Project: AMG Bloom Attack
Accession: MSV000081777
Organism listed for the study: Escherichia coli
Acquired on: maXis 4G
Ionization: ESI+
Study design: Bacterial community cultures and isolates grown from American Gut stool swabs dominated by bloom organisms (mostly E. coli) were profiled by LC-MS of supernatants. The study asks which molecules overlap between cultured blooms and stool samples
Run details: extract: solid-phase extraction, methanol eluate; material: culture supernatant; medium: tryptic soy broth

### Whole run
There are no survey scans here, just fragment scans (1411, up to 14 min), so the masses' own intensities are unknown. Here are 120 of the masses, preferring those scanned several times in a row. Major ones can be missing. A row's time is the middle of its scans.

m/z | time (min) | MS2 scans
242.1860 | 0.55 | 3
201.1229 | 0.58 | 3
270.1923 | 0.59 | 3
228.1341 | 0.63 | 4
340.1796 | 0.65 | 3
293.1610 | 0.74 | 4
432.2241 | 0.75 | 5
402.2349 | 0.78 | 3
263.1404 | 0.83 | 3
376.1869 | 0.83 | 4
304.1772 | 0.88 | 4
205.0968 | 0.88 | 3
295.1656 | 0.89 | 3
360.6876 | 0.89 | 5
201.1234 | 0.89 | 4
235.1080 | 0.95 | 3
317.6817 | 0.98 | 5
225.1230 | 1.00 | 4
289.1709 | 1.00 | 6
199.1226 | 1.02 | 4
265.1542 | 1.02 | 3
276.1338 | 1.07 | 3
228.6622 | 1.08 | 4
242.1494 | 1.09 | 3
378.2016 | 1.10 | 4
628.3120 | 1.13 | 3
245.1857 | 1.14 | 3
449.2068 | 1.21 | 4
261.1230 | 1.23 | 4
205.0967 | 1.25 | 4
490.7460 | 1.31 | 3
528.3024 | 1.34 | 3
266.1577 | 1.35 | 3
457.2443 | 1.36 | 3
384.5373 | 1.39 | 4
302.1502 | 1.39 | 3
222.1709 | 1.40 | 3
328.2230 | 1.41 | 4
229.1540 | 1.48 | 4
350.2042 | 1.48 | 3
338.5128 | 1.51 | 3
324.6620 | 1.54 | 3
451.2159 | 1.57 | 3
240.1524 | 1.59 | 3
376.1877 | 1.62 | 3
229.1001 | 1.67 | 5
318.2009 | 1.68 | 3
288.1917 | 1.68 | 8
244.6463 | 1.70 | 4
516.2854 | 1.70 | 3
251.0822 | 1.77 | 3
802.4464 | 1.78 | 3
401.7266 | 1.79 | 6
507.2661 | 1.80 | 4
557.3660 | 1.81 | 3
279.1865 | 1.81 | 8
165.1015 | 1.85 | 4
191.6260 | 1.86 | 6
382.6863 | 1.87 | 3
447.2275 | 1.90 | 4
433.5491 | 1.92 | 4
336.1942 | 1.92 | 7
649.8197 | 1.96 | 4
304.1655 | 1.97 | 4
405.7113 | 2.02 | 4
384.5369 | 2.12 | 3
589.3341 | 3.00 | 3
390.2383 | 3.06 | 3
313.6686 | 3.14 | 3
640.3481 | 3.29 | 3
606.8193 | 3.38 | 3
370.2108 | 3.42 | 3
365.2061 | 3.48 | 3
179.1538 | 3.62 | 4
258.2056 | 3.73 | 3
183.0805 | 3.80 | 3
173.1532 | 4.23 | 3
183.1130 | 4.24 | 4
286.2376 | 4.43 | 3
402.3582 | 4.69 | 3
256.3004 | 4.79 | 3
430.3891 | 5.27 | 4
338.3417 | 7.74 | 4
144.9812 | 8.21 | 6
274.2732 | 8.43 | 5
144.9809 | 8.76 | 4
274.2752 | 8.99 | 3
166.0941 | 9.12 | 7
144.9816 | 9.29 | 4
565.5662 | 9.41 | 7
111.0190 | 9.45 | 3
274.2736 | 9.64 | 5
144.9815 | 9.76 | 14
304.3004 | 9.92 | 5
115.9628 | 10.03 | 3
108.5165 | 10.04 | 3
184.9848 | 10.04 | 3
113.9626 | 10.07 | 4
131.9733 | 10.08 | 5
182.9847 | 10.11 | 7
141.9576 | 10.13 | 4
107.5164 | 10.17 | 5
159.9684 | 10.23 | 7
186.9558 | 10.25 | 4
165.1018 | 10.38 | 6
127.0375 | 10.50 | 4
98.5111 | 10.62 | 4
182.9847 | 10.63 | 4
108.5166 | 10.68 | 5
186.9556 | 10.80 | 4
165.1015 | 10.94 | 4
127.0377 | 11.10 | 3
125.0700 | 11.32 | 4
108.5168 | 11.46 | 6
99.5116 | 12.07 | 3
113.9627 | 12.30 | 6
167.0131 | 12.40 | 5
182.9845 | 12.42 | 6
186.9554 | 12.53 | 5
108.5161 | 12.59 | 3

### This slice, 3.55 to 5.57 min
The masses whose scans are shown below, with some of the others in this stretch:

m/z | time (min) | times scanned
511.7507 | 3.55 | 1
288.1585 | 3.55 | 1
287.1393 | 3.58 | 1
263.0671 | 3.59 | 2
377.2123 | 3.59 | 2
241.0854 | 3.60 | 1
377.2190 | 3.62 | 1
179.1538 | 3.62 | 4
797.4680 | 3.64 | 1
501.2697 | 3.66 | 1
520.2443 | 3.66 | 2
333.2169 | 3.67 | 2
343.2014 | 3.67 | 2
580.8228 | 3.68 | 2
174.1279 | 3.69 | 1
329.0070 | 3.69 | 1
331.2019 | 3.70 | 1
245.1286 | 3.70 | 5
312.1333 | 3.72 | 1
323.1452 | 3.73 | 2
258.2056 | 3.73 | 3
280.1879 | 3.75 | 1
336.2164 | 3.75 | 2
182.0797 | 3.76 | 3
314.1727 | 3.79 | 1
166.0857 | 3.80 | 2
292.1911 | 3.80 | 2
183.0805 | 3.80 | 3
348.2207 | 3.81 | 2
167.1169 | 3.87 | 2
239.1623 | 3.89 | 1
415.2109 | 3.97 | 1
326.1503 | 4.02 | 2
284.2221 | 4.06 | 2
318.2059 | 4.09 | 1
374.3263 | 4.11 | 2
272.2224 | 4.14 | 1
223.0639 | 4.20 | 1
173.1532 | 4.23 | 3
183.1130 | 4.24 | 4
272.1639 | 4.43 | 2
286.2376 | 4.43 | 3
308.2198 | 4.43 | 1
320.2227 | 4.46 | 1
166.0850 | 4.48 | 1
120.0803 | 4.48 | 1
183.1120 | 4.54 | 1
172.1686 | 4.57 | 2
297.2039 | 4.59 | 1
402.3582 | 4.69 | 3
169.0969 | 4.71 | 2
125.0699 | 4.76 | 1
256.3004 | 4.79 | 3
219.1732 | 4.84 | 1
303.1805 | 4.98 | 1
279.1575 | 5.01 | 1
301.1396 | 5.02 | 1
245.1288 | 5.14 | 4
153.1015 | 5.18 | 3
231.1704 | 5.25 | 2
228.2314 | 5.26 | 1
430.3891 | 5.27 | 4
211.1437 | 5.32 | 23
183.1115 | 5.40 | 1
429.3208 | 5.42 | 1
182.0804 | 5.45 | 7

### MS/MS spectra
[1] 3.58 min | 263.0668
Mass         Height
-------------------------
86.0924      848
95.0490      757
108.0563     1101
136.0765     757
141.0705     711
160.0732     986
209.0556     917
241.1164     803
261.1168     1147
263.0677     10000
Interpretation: The ion is C15H12NaO3+. Another ion of the same compound would help confirm this.

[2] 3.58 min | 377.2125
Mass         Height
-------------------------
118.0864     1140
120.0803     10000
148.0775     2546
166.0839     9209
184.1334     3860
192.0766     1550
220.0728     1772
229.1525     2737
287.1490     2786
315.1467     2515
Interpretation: Fragments with one fitting formula: 120.0803 C8H10N+, 118.0864 C5H12NO2+. Often a marker: 120.0803 (phenylalanine immonium); isomers are possible. No formula scored well. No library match.

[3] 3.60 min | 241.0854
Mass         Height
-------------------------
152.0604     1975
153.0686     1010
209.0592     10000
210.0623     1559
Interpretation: Likely Methyl 2-benzoylbenzoate, COC(=O)c1ccccc1C(=O)c1ccccc1 (C15H12O3, [M+H]+). Likely class: Benzene and substituted derivatives.
Structure candidates for C15H12O3 [M+H]+, most likely first: Methyl 2-benzoylbenzoate, COC(=O)c1ccccc1C(=O)c1ccccc1 0.78; other 0.22
Peak assignments: 153.0686: C12H9+ loss of C3H4O3; 209.0592: C14H9O2+ loss of CH4O

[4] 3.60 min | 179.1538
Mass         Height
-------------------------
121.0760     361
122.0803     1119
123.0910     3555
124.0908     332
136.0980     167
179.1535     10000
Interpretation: Likely formula C11H18N2 ([M+H]+, ion C11H19N2+). This scan alone may not settle the call.
Structure candidates for C11H18N2 [M+H]+, most likely first: Cc1cnc(C)c(CCC(C)C)n1 0.09; 2,5-Dimethyl-3-(2-methylbutyl)pyrazine, CCC(C)Cc1nc(C)cnc1C 0.04; other 0.87
Peak assignments: 121.0760: C7H9N2+ loss of C4H10; 123.0910: C7H11N2+ loss of C4H8; 179.1535: C11H19N2+ (precursor)

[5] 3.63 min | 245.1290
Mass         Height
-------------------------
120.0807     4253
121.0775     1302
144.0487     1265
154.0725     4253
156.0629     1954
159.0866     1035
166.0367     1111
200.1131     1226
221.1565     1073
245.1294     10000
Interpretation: Tentatively cyclo(L-Phe-D-Pro), O=C1NC(Cc2ccccc2)C(=O)N2CCCC12 or a related isomer (C14H16N2O2, [M+H]+).

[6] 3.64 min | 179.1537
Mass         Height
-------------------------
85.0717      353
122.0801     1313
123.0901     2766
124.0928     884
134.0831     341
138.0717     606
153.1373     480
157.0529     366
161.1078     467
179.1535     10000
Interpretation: The ion is C11H19N2+. This scan alone may not settle the call.

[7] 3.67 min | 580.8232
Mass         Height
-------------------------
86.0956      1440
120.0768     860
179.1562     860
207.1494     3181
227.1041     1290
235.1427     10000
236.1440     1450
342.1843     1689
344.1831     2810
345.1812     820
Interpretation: Fragments with one fitting formula: 86.0956 C5H12N+. No formula scored well. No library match.

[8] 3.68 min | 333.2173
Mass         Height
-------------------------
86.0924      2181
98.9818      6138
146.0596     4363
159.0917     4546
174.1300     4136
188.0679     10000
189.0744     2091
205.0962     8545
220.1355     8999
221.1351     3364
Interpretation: Best ion formula, uncertain: C19H29N2O3+. This scan alone may not settle the call. Much of the strong signal is not assigned to this ion.

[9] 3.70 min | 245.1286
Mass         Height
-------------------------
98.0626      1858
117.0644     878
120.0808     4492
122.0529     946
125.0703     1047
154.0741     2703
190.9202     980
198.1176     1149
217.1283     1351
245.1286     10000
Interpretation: Likely formula C14H16N2O2 ([M+H]+, ion C14H17N2O2+).

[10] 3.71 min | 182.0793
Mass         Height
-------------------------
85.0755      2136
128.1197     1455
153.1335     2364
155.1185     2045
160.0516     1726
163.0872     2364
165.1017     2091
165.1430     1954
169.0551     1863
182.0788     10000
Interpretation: Best ion formula, uncertain: C9H12NO3+. This scan alone may not settle the call.

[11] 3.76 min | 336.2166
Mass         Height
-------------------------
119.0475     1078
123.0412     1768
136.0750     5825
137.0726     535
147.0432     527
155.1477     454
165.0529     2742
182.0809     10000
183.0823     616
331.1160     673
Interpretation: Likely C10:0 N-Acyl Tyrosine, CCCCCCCCCC(=O)NC(Cc1ccc(O)cc1)C(=O)O (C19H29NO4, [M+H]+). Likely class: Carboxylic acids and derivatives.
Structure candidates for C19H29NO4 [M+H]+, most likely first: C10:0 N-Acyl Tyrosine, CCCCCCCCCC(=O)NC(Cc1ccc(O)cc1)C(=O)O 0.74; other 0.26
Peak assignments: 119.0475: C8H7O+; 136.0750: C8H10NO+ tyrosine immonium; 147.0432: C9H7O2+; 165.0529: C9H9O3+ (piece *C(Cc1ccc(O)cc1)C(=O)O); 182.0809: C9H12NO3+ (piece *NC(Cc1ccc(O)cc1)C(=O)O)

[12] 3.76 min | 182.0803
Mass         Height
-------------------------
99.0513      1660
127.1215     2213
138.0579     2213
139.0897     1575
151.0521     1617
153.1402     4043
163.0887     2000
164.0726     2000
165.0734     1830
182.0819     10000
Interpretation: The ion is C9H12NO3+. This scan alone may not settle the call.

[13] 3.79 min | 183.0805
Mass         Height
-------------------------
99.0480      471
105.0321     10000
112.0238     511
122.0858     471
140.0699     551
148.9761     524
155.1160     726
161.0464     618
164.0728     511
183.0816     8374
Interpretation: Neutral losses: C6H6 to 105.0321. Formula candidates: C13H11O+ 0.08. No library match.

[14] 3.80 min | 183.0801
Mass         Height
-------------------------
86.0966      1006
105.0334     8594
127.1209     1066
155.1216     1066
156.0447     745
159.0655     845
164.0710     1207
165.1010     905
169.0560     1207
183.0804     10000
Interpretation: Neutral losses: C6H6 to 105.0334. Fragments with one fitting formula: 86.0966 C5H12N+. No formula scored well. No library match.

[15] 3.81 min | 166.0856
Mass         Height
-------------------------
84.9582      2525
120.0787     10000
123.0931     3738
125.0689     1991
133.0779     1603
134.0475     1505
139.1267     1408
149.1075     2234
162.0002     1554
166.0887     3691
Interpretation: Likely formula C9H11NO2 ([M+H]+, ion C9H12NO2+).

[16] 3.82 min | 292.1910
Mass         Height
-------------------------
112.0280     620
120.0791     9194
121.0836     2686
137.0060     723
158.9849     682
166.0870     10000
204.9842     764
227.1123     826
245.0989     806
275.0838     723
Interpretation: The ion is C17H26NO3+. This scan alone may not settle the call.

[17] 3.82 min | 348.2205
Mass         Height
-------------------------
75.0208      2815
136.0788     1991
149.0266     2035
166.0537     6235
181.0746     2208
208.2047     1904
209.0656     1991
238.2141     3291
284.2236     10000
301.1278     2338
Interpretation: Best ion formula, uncertain: C17H34NO4S+. This scan alone may not settle the call.

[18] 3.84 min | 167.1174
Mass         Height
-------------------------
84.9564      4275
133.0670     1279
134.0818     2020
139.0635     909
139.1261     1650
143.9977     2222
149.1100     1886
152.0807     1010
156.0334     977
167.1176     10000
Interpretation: Best ion formula, uncertain: C9H15N2O+. This scan alone may not settle the call.

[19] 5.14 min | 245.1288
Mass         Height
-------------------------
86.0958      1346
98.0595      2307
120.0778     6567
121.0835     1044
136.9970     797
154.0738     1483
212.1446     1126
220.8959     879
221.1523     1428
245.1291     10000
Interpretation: Likely formula C14H16N2O2 ([M+H]+, ion C14H17N2O2+).

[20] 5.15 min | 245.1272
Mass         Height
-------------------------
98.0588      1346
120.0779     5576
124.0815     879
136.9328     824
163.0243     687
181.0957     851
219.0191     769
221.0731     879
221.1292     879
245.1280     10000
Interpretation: The ion is C14H17N2O2+. This scan alone may not settle the call.

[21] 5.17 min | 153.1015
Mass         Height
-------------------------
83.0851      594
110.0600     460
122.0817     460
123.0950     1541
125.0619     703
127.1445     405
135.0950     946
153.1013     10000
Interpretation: The ion is C8H13N2O+. This scan alone may not settle the call.

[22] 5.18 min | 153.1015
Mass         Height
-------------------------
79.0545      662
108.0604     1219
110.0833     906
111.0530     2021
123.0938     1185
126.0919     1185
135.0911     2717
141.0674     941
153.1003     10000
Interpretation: Likely formula C8H12N2O ([M+H]+, ion C8H13N2O+).
Structure candidates for C8H12N2O [M+H]+, most likely first: CC(=O)C1=CN2CCCC2N1 0.20; 3-hydroxyquinuclidine-3-carbonitrile, N#CC1(O)CN2CCC1CC2 0.05; other 0.75
Peak assignments: 79.0545: C6H7+ loss of C2H6N2O; 111.0530: C5H7N2O+ loss of C3H6; 126.0919: C7H12NO+ loss of HCN; 135.0911: C8H11N2+ loss of H2O; 153.1003: C8H13N2O+ (precursor)

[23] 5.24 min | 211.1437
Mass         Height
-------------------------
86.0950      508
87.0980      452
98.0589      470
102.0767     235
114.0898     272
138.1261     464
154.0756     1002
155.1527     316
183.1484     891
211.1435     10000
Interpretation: Best ion formula, uncertain: C11H19N2O2+.

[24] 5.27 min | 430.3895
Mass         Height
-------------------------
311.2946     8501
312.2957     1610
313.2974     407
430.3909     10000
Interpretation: Tentatively bis(2-hydroxyethyl)-methyl-(2-octadecanoyloxyethyl)azanium, CCCCCCCCCCCCCCCCCC(=O)OCC[N+](C)(CCO)CCO or a related isomer (C25H52NO4, [M]+).
Peak assignments: 311.2946: C20H39O2+; 430.3909: C25H52NO4+ (precursor)

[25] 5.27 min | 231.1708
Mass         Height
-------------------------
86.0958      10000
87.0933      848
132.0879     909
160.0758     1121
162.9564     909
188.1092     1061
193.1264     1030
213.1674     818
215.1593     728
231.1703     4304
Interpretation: Likely formula C11H22N2O3 ([M+H]+, ion C11H23N2O3+).
Peak assignments: 86.0958: C5H12N+; 231.1703: C11H23N2O3+ (precursor)

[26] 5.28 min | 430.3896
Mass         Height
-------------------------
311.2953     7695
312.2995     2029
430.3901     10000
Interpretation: Tentatively bis(2-hydroxyethyl)-methyl-(2-octadecanoyloxyethyl)azanium, CCCCCCCCCCCCCCCCCC(=O)OCC[N+](C)(CCO)CCO or a related isomer (C25H52NO4, [M]+).
Peak assignments: 311.2953: C20H39O2+; 430.3901: C25H52NO4+ (precursor)

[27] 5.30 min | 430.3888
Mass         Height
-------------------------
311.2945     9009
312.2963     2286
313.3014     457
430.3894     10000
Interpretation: Tentatively bis(2-hydroxyethyl)-methyl-(2-octadecanoyloxyethyl)azanium, CCCCCCCCCCCCCCCCCC(=O)OCC[N+](C)(CCO)CCO or a related isomer (C25H52NO4, [M]+).
Peak assignments: 311.2945: C20H39O2+; 430.3894: C25H52NO4+ (precursor)

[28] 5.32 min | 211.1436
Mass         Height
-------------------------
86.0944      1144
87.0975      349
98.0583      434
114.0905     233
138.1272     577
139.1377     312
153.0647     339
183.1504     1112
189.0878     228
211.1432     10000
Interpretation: Tentatively Cyclo(proline-leucine), CC(C)CC1NC(=O)C2CCCN2C1=O or a related isomer (C11H18N2O2, [M+H]+). Likely class: Carboxylic acids and derivatives.
Peak assignments: 86.0944: C5H12N+; 98.0583: C5H8NO+; 114.0905: C6H12NO+ loss of C5H7NO; 138.1272: C9H16N+ loss of C2H3NO2; 153.0647: C7H9N2O2+ loss of C4H10; 211.1432: C11H19N2O2+ (precursor)

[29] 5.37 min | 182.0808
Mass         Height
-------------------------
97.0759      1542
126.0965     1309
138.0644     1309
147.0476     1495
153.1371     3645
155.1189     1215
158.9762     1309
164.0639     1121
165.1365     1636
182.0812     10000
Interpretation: Best ion formula, uncertain: C9H12NO3+. This scan alone may not settle the call.

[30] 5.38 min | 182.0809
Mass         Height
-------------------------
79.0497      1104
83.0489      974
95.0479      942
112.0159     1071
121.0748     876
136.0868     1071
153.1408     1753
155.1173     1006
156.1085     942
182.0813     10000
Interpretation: Best ion formula, uncertain: C9H12NO3+.

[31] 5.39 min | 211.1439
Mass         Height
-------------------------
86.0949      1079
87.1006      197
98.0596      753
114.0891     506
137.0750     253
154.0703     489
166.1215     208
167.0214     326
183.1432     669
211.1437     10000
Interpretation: Tentatively Cyclo(proline-leucine), CC(C)CC1NC(=O)C2CCCN2C1=O or a related isomer (C11H18N2O2, [M+H]+).

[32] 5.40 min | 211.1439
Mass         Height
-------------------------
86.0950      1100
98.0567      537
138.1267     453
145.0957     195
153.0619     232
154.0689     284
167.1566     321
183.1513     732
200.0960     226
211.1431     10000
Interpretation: Tentatively Cyclo(proline-leucine), CC(C)CC1NC(=O)C2CCCN2C1=O or a related isomer (C11H18N2O2, [M+H]+).

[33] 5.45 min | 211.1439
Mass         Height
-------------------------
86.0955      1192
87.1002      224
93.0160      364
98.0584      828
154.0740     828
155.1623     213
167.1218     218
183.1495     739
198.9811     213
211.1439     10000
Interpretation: Likely formula C11H18N2O2 ([M+H]+, ion C11H19N2O2+).
Structure candidates for C11H18N2O2 [M+H]+, most likely first: Cyclo(proline-leucine), CC(C)CC1NC(=O)C2CCCN2C1=O 0.34; CCCCC1NC(=O)C2CCCN2C1=O 0.08; other 0.58
Peak assignments: 86.0955: C5H12N+; 98.0584: C5H8NO+; 183.1495: C10H19N2O+ loss of CO; 211.1439: C11H19N2O2+ (precursor)

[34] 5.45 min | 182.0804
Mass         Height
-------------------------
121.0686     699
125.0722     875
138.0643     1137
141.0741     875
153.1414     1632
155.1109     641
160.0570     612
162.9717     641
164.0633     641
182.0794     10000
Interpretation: The ion is C9H12NO3+. This scan alone may not settle the call.

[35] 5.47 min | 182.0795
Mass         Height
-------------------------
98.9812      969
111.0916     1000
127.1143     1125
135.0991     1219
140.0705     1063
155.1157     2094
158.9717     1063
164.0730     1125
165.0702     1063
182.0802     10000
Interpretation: Best ion formula, uncertain: C9H12NO3+. This scan alone may not settle the call.

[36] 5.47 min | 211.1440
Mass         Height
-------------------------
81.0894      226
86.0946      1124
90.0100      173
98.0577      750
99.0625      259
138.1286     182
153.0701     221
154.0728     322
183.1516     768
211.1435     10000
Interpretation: Tentatively Cyclo(proline-leucine), CC(C)CC1NC(=O)C2CCCN2C1=O or a related isomer (C11H18N2O2, [M+H]+).

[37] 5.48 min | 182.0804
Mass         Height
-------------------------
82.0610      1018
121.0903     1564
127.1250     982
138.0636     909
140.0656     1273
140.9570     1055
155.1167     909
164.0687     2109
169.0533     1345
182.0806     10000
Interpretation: Best ion formula, uncertain: C9H12NO3+. This scan alone may not settle the call.

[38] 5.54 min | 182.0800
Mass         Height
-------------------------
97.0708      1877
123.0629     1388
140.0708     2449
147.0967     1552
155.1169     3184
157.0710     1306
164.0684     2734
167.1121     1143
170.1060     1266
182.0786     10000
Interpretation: Best ion formula, uncertain: C9H12NO3+. This scan alone may not settle the call.

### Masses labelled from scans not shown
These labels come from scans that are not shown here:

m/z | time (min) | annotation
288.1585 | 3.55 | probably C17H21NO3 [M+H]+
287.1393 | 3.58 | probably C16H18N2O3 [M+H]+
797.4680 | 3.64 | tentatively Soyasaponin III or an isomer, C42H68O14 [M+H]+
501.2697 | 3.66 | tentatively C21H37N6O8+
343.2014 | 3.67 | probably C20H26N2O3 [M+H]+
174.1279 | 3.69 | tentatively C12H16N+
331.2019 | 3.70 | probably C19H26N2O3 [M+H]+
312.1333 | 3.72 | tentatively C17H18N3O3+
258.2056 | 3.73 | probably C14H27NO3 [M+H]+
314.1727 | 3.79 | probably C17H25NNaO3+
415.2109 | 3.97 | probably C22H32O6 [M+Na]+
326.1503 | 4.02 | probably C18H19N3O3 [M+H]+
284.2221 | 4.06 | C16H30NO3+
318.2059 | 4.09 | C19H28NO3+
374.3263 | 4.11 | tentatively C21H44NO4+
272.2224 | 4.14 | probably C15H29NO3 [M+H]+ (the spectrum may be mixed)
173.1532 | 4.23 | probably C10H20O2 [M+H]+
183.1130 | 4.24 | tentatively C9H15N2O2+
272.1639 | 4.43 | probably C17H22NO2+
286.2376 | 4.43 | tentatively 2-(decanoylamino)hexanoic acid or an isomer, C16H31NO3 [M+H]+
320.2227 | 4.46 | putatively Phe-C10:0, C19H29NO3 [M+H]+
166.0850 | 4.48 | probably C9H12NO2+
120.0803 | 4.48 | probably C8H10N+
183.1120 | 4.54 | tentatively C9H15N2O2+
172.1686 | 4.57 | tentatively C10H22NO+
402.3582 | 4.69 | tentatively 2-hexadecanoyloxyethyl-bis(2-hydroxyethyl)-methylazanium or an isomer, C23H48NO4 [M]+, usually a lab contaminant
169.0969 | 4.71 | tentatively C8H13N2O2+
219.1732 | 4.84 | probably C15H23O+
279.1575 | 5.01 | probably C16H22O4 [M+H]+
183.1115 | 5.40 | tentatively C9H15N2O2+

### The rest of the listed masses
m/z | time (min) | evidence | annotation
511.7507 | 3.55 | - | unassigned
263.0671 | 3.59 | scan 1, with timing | probably [M+Na]+ of the molecule that gives 241.0854 (likely Methyl 2-benzoylbenzoate), usually a lab contaminant
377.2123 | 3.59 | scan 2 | unassigned
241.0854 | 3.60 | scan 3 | likely Methyl 2-benzoylbenzoate, C15H12O3 [M+H]+, usually a lab contaminant
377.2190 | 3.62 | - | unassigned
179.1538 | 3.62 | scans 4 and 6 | probably C11H18N2 [M+H]+
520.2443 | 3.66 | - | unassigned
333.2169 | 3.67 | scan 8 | tentatively C19H29N2O3+ (the spectrum may be mixed)
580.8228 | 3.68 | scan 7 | unassigned
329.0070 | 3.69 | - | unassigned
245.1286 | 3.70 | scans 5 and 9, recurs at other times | tentatively cyclo(L-Phe-D-Pro) or an isomer, C14H16N2O2 [M+H]+ (perhaps background, or a peak's tail)
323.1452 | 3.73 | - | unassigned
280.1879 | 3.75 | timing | probably [M+Na]+ of the molecule that gives 258.2056 (C14H27NO3)
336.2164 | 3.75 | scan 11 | likely C10:0 N-Acyl Tyrosine, C19H29NO4 [M+H]+
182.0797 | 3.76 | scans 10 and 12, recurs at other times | tentatively C9H12NO3+ (perhaps background, or a peak's tail)
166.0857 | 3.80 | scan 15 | probably C9H11NO2 [M+H]+
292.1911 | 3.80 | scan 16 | probably C17H26NO3+
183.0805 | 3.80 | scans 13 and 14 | unassigned
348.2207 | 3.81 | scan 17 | tentatively C17H34NO4S+
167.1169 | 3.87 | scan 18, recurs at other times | tentatively C9H15N2O+ (perhaps background, or a peak's tail)
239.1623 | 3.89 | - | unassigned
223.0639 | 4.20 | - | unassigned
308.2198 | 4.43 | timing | probably [M+Na]+ of the molecule that gives 286.2376 (tentatively 2-(decanoylamino)hexanoic acid or an isomer)
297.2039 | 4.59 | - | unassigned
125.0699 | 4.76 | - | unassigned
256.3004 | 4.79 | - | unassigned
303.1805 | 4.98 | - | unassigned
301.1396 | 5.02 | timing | probably [M+Na]+ of the molecule that gives 279.1575 (C16H22O4)
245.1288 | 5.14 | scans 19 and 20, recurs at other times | probably C14H16N2O2 [M+H]+ (perhaps background, or a peak's tail)
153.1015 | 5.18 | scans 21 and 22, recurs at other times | probably C8H12N2O [M+H]+ (perhaps background, or a peak's tail)
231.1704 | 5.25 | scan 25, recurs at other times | probably C11H22N2O3 [M+H]+ (perhaps background, or a peak's tail)
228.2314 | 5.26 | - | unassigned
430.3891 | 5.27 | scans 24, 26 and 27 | tentatively bis(2-hydroxyethyl)-methyl-(2-octadecanoyloxyethyl)azanium or an isomer, C25H52NO4 [M]+, usually a lab contaminant
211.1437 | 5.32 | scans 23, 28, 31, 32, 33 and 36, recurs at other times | tentatively Cyclo(proline-leucine) or an isomer, C11H18N2O2 [M+H]+ (perhaps background, or a peak's tail)
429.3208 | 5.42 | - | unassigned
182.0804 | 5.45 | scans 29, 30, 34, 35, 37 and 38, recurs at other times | tentatively C9H12NO3+ (perhaps background, or a peak's tail)

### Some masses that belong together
- At 3.60 min, 2 masses probably come from one molecule, likely Methyl 2-benzoylbenzoate (C15H12O3), usually a lab contaminant: 241.0854 [M+H]+ and 263.0671 [M+Na]+.
- At 3.73 min, 2 masses probably come from one molecule, C14H27NO3: 258.2056 [M+H]+ and 280.1879 [M+Na]+.
- At 4.43 min, 2 masses probably come from one molecule, tentatively 2-(decanoylamino)hexanoic acid or an isomer (C16H31NO3): 286.2376 [M+H]+ and 308.2198 [M+Na]+.
- At 5.01 min, 2 masses probably come from one molecule, C16H22O4: 279.1575 [M+H]+ and 301.1396 [M+Na]+.